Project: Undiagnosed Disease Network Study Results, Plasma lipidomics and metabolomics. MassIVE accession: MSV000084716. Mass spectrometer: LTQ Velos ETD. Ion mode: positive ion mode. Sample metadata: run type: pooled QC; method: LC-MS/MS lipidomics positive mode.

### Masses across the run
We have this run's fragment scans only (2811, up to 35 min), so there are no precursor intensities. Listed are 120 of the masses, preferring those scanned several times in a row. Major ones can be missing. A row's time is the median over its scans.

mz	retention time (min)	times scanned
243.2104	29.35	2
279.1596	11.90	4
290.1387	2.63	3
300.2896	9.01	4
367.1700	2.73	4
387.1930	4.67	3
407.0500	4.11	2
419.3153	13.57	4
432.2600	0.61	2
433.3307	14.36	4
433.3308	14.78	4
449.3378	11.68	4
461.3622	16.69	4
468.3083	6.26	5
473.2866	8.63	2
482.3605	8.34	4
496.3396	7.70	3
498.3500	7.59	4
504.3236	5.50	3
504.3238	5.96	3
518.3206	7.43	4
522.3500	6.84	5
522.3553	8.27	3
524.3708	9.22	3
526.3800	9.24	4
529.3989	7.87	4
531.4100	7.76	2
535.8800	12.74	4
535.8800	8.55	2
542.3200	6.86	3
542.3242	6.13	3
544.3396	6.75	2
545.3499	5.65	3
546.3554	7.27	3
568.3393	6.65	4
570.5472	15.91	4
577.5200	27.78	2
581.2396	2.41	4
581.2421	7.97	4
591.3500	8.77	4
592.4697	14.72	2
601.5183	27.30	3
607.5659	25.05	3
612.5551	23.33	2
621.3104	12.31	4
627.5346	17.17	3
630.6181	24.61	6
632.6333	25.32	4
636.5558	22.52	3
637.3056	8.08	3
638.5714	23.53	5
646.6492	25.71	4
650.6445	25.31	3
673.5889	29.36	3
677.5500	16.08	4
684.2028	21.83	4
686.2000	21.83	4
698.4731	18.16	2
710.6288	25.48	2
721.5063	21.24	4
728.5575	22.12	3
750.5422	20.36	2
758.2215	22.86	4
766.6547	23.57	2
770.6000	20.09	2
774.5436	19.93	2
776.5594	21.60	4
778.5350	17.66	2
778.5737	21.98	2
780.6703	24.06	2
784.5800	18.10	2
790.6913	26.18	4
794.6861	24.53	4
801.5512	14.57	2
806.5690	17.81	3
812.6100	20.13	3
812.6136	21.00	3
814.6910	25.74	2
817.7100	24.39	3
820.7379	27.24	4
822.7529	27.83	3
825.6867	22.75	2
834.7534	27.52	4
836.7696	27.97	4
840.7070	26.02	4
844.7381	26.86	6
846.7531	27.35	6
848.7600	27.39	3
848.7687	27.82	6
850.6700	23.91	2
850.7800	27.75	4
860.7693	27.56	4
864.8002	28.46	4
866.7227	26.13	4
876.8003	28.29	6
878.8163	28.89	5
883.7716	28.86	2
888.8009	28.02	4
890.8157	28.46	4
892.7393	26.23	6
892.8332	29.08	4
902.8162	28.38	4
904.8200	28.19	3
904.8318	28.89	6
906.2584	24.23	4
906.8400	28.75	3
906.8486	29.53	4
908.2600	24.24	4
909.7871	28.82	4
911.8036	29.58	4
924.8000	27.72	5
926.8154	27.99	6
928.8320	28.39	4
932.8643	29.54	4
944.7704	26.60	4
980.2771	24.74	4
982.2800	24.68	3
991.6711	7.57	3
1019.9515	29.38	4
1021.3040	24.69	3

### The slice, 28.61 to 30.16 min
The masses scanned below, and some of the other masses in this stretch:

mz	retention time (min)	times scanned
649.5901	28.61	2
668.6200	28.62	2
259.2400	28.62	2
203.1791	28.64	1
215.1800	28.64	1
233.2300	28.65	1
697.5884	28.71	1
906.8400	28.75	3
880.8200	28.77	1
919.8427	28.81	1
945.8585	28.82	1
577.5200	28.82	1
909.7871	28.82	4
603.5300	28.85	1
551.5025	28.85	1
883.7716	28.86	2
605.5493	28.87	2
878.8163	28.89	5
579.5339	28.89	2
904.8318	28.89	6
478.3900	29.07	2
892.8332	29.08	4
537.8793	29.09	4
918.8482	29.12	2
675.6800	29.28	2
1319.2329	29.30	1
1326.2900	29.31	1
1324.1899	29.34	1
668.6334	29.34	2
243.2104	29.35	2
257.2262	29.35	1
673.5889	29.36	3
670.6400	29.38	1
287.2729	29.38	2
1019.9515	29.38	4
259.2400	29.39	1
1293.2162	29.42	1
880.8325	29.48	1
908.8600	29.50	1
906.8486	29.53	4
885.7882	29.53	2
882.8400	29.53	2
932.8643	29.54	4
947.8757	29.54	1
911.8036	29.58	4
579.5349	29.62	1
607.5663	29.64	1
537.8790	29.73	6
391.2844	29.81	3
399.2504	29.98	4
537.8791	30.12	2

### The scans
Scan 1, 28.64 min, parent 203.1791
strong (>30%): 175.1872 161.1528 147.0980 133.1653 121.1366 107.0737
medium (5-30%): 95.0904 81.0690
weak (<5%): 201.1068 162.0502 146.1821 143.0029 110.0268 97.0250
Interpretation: Best ion formula, uncertain: C15H23+. This scan alone may not settle the call. Some main peaks are unassigned, so the spectrum may be mixed.

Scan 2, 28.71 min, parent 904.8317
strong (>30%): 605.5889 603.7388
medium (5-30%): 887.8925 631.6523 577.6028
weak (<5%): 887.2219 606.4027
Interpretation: Ion C57H110NO6+, likely [M+NH4]+ of C57H106O6; structure open.

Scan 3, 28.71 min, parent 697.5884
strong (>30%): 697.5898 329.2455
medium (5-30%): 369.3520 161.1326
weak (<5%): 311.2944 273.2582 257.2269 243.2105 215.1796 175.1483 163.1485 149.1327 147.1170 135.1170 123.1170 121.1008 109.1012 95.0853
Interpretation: Ion C47H78NaO2+, likely [M+Na]+ of C47H78O2; structure open. Confidence 0.95.
Peak assignments: 697.5898 C47H78NaO2+ (precursor) | 369.3520 C27H45+ | 329.2455 C20H34NaO2+ | 161.1326 C12H17+ | 147.1170 C11H15+

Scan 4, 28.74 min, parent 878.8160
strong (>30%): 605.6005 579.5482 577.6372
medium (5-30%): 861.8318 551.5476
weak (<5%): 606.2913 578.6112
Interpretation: Best ion formula, uncertain: C55H108NO6+.

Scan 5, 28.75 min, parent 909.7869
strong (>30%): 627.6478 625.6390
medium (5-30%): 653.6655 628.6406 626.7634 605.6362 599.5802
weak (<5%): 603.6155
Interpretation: Elutes with scan 2, and together they fit one molecule, C57H106O6, as [M+NH4]+ there and [M+Na]+ here. The ion is then C57H106NaO6+.

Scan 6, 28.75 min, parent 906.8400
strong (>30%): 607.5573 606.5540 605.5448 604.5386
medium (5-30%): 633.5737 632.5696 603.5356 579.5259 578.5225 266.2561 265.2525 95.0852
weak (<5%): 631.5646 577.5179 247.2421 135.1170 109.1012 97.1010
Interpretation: Best ion formula, uncertain: C57H110NO6+. The selected precursor is its M+2 isotope peak.

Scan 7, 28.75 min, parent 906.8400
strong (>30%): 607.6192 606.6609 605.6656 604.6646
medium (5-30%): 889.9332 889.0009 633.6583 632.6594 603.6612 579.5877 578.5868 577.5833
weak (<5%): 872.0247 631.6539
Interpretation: Best ion formula, uncertain: C57H110NO6+. The selected precursor is its M+2 isotope peak.

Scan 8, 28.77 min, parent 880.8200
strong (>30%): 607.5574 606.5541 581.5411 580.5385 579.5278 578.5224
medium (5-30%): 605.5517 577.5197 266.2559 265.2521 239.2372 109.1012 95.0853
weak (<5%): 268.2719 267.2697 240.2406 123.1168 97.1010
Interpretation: The ion is C55H108NO6+. The selected precursor is its M+2 isotope peak.

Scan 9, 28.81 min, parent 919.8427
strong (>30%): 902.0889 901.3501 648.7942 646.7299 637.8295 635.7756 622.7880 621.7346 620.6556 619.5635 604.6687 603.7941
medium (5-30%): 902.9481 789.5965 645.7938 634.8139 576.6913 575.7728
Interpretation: Best ion formula, uncertain: C57H111N2O6+. Another ion of the same compound would help confirm this.

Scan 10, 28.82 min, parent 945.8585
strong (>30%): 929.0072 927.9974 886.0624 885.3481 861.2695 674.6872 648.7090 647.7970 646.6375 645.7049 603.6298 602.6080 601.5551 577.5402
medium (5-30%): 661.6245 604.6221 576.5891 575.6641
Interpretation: The ion is C59H113N2O6+. Another ion of the same compound would help confirm this.

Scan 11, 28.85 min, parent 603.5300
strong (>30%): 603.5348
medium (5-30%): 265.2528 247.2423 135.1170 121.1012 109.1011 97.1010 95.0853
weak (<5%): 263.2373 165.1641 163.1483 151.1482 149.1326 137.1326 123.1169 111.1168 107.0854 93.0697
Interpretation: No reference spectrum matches. No confident formula. Low-mass fragments fit 165.1641 C12H21+, 163.1483 C12H19+, 151.1482 C11H19+, 149.1326 C11H17+, 137.1326 C10H17+, 135.1170 C10H15+, 123.1169 C9H15+, 121.1012 C9H13+, 111.1168 C8H15+, 109.1011 C8H13+, 107.0854 C8H11+, 97.1010 C7H13+, 95.0853 C7H11+, 93.0697 C7H9+.

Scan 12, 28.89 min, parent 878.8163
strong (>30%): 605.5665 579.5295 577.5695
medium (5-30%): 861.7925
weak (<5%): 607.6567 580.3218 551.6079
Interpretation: The ion is C55H108NO6+.

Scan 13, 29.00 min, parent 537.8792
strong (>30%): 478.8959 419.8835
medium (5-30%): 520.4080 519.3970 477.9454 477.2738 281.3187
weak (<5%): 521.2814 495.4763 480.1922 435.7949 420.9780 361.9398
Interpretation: Likely inorganic or metal-containing ion. Confidence 0.80.

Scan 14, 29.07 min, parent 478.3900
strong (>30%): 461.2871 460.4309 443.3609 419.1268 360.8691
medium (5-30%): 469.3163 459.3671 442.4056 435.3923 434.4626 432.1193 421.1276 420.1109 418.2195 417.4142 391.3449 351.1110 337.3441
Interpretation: Best ion formula, uncertain: C29H52NO4+. This scan alone may not settle the call. Some main peaks are unassigned, so the spectrum may be mixed.

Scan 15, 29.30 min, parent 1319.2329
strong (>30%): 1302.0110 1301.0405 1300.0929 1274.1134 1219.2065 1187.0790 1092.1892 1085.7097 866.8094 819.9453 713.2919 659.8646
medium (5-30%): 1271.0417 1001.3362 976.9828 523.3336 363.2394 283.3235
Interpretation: Best ion formula, uncertain: C90H160NO4+. Another ion of the same compound would help confirm this.

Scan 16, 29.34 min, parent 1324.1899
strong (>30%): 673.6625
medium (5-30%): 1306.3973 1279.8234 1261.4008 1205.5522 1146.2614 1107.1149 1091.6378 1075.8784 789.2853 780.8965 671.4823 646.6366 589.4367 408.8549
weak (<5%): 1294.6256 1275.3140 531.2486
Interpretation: The ion is C90H156NaO4+. Another ion of the same compound would help confirm this.

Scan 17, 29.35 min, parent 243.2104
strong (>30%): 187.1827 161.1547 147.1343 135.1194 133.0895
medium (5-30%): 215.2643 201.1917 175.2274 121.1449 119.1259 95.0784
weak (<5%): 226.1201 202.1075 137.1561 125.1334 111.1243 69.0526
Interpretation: The ion is C18H27+. This scan alone may not settle the call. Some main peaks are unassigned, so the spectrum may be mixed.

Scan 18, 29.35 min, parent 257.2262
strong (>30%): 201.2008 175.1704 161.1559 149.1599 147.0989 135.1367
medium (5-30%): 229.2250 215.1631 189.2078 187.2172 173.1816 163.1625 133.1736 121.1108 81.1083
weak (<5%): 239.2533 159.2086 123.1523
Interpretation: The ion is C19H29+. This scan alone may not settle the call. Some main peaks are unassigned, so the spectrum may be mixed.

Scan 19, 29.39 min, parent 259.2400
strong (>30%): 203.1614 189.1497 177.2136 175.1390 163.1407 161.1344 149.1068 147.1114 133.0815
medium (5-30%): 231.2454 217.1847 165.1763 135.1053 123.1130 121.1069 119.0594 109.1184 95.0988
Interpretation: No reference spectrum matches. No confident formula. Mass differences fit CO to 231.2454.

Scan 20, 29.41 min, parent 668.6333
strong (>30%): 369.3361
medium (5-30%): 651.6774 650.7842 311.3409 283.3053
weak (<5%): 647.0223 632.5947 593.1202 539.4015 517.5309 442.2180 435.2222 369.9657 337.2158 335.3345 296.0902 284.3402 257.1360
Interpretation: Best ion formula, uncertain: C45H82NO2+.

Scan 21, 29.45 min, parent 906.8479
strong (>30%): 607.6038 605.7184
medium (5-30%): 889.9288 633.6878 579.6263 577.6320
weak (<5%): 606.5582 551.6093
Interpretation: Best ion formula, uncertain: C57H112NO6+.

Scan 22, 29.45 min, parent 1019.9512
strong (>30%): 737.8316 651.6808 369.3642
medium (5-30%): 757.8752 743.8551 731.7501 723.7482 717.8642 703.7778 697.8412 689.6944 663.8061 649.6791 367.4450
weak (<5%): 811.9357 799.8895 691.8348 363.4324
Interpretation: Best ion formula, uncertain: C72H123O2+. This scan alone may not settle the call. Some main peaks are unassigned, so the spectrum may be mixed.

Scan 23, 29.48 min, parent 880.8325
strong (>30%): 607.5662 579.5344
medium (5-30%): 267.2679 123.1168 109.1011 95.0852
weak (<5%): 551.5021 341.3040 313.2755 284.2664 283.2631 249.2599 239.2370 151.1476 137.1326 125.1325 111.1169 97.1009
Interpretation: Lipid: TG 52:0 (C55H106O6, [M+NH4]+).
Peak assignments: 607.5662 C39H75O4+ | 579.5344 C37H71O4+ | 267.2679 C18H35O+ | 239.2370 C16H31O+ | 123.1168 C9H15+ | 109.1011 C8H13+ | 97.1009 C7H13+ | 95.0852 C7H11+

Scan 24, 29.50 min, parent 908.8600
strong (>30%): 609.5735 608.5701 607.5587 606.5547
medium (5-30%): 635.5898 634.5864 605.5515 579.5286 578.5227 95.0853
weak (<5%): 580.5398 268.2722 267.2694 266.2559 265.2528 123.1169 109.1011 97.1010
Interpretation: The ion is C57H114NO6+. This scan alone may not settle the call.

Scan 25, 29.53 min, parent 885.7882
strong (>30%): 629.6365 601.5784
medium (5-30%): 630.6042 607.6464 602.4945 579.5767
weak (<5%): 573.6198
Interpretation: Appears at about the same time as scan 23, and the two masses fit one molecule, C55H106O6, as [M+NH4]+ there and [M+Na]+ here. That would make the ion C55H106NaO6+.
Peak assignments: 601.5784 C37H77O5+

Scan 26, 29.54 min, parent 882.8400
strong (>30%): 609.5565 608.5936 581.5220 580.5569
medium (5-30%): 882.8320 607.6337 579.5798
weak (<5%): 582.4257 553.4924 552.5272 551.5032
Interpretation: Best ion formula, uncertain: C55H110NO6+. The selected precursor is its M+2 isotope peak.

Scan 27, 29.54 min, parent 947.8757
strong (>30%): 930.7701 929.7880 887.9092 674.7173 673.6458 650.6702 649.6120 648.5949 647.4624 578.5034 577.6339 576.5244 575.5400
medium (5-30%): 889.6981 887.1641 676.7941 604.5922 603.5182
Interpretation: Best ion formula, uncertain: C59H115N2O6+. This scan alone may not settle the call. Confidence 0.72.
Peak assignments: 674.7173 C46H92NO+ | 673.6458 C40H85N2O5+ | 649.6120 C42H81O4+ | 648.5949 C41H78NO4+ | 578.5034 C35H66N2O4+• | 576.5244 C36H68N2O3+• | 575.5400 C38H71O3+

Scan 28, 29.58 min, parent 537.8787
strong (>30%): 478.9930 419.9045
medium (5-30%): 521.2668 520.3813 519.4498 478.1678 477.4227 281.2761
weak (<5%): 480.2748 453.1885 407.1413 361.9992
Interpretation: Likely inorganic or metal-containing ion. This scan alone may not settle the call. Confidence 0.78.

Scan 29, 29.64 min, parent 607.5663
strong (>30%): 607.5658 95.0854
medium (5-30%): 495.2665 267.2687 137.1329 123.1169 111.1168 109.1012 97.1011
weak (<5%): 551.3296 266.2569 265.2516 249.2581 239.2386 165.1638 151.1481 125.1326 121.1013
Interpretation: The ion is C39H75O4+. Confidence 1.00. Class: Glycerolipids.
Peak assignments: 607.5658 C39H75O4+ (precursor) | 267.2687 C18H35O+ | 265.2516 C18H33O+ | 249.2581 C18H33+ | 165.1638 C12H21+ | 151.1481 C11H19+ | 137.1329 C10H17+ | 125.1326 C9H17+ | 123.1169 C9H15+ | 121.1013 C9H13+ | 111.1168 C8H15+ | 109.1012 C8H13+ | 97.1011 C7H13+ | 95.0854 C7H11+

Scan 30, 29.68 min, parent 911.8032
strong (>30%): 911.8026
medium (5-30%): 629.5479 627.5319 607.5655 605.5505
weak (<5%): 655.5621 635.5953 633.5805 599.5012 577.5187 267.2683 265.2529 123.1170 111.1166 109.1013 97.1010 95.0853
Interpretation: Ion C57H108NaO6+, likely [M+Na]+ of C57H108O6; structure open. Confidence 0.86.
Peak assignments: 911.8026 C57H108NaO6+ (precursor) | 655.5621 C41H76NaO4+ | 627.5319 C39H72NaO4+ | 605.5505 C39H73O4+ | 599.5012 C37H68NaO4+ | 267.2683 C18H35O+ | 265.2529 C18H33O+ | 109.1013 C8H13+ | 97.1010 C7H13+ | 95.0853 C7H11+

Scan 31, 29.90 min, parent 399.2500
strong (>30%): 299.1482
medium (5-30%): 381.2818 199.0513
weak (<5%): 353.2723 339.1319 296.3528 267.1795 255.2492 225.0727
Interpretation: The ion is C18H40O7P+. This scan alone may not settle the call. Some main peaks are unassigned, so the spectrum may be mixed.

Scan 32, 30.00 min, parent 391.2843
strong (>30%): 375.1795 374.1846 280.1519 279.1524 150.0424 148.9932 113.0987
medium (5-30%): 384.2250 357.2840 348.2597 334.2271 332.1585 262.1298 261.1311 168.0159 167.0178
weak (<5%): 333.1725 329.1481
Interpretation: Best ion formula, uncertain: C24H39O4+. This scan alone may not settle the call. Some main peaks are unassigned, so the spectrum may be mixed.

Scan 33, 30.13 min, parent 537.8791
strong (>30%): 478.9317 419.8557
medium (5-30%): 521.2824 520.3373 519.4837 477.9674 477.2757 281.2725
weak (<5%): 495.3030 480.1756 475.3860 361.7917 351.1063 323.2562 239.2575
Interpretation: Likely inorganic or metal-containing ion. This scan alone may not settle the call. Confidence 0.78.

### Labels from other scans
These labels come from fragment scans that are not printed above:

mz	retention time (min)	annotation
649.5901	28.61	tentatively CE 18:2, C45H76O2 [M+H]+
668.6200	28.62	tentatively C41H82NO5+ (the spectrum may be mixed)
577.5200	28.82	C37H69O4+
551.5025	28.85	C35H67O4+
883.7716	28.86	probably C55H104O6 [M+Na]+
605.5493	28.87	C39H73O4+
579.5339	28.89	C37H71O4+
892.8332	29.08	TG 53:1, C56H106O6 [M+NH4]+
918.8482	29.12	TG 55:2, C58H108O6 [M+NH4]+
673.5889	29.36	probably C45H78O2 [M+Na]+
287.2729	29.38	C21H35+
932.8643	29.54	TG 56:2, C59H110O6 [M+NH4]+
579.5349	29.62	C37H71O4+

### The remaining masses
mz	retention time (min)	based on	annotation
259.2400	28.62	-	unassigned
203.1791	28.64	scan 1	tentatively C15H23+ (the spectrum may be mixed)
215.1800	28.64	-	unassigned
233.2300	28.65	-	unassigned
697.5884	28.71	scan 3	probably C47H78O2 [M+Na]+
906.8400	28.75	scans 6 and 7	perhaps an isotope peak of C57H110NO6+
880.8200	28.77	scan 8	perhaps an isotope peak of C55H108NO6+
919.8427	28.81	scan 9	tentatively C57H111N2O6+
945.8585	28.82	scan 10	probably C59H113N2O6+
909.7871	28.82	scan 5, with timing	probably [M+Na]+ of the molecule that gives 904.8318 (C57H106O6)
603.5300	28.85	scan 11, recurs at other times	unassigned (perhaps background, or a peak's tail)
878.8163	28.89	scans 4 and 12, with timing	probably [M+NH4]+ of the molecule that gives 883.7716 (C55H104O6)
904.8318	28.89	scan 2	probably C57H106O6 [M+NH4]+
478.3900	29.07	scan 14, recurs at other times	tentatively C29H52NO4+ (the spectrum may be mixed) (perhaps background, or a peak's tail)
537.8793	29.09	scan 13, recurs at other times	probably an inorganic or metal-containing ion (perhaps background, or a peak's tail)
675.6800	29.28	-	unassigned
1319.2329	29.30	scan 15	tentatively C90H160NO4+
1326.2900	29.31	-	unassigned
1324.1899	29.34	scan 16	probably C90H156NaO4+
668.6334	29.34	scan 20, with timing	probably [M+NH4]+ of the molecule that gives 673.5889 (C45H78O2)
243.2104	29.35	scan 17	probably C18H27+ (the spectrum may be mixed)
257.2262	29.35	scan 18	probably C19H29+ (the spectrum may be mixed)
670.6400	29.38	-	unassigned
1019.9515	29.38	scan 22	tentatively C72H123O2+ (the spectrum may be mixed)
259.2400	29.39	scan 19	unassigned
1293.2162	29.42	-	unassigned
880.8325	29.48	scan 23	TG 52:0, C55H106O6 [M+NH4]+
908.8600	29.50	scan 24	probably C57H114NO6+
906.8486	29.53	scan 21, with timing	probably [M+NH4]+ of the molecule that gives 911.8036 (C57H108O6)
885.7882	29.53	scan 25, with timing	probably [M+Na]+ of the molecule that gives 880.8325 (TG 52:0)
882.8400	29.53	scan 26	perhaps an isotope peak of C55H110NO6+
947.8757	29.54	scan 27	tentatively C59H115N2O6+
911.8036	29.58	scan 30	probably C57H108O6 [M+Na]+
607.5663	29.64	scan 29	C39H75O4+
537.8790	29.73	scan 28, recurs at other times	probably an inorganic or metal-containing ion (perhaps background, or a peak's tail)
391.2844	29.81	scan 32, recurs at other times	tentatively C24H39O4+ (the spectrum may be mixed) (perhaps background, or a peak's tail)
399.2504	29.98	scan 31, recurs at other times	probably C18H40O7P+ (the spectrum may be mixed) (perhaps background, or a peak's tail)
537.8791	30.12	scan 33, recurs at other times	probably an inorganic or metal-containing ion (perhaps background, or a peak's tail)

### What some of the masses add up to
- At 28.86 min, 2 masses probably come from one molecule, C55H104O6: 883.7716 [M+Na]+ and 878.8163 [M+NH4]+.
- At 28.89 min, 2 masses probably come from one molecule, C57H106O6: 904.8318 [M+NH4]+ and 909.7871 [M+Na]+.
- At 29.36 min, 2 masses probably come from one molecule, C45H78O2: 673.5889 [M+Na]+ and 668.6334 [M+NH4]+.
- At 29.48 min, 2 masses probably come from one molecule, TG 52:0 (C55H106O6): 880.8325 [M+NH4]+ and 885.7882 [M+Na]+.
- At 29.58 min, 2 masses probably come from one molecule, C57H108O6: 911.8036 [M+Na]+ and 906.8486 [M+NH4]+.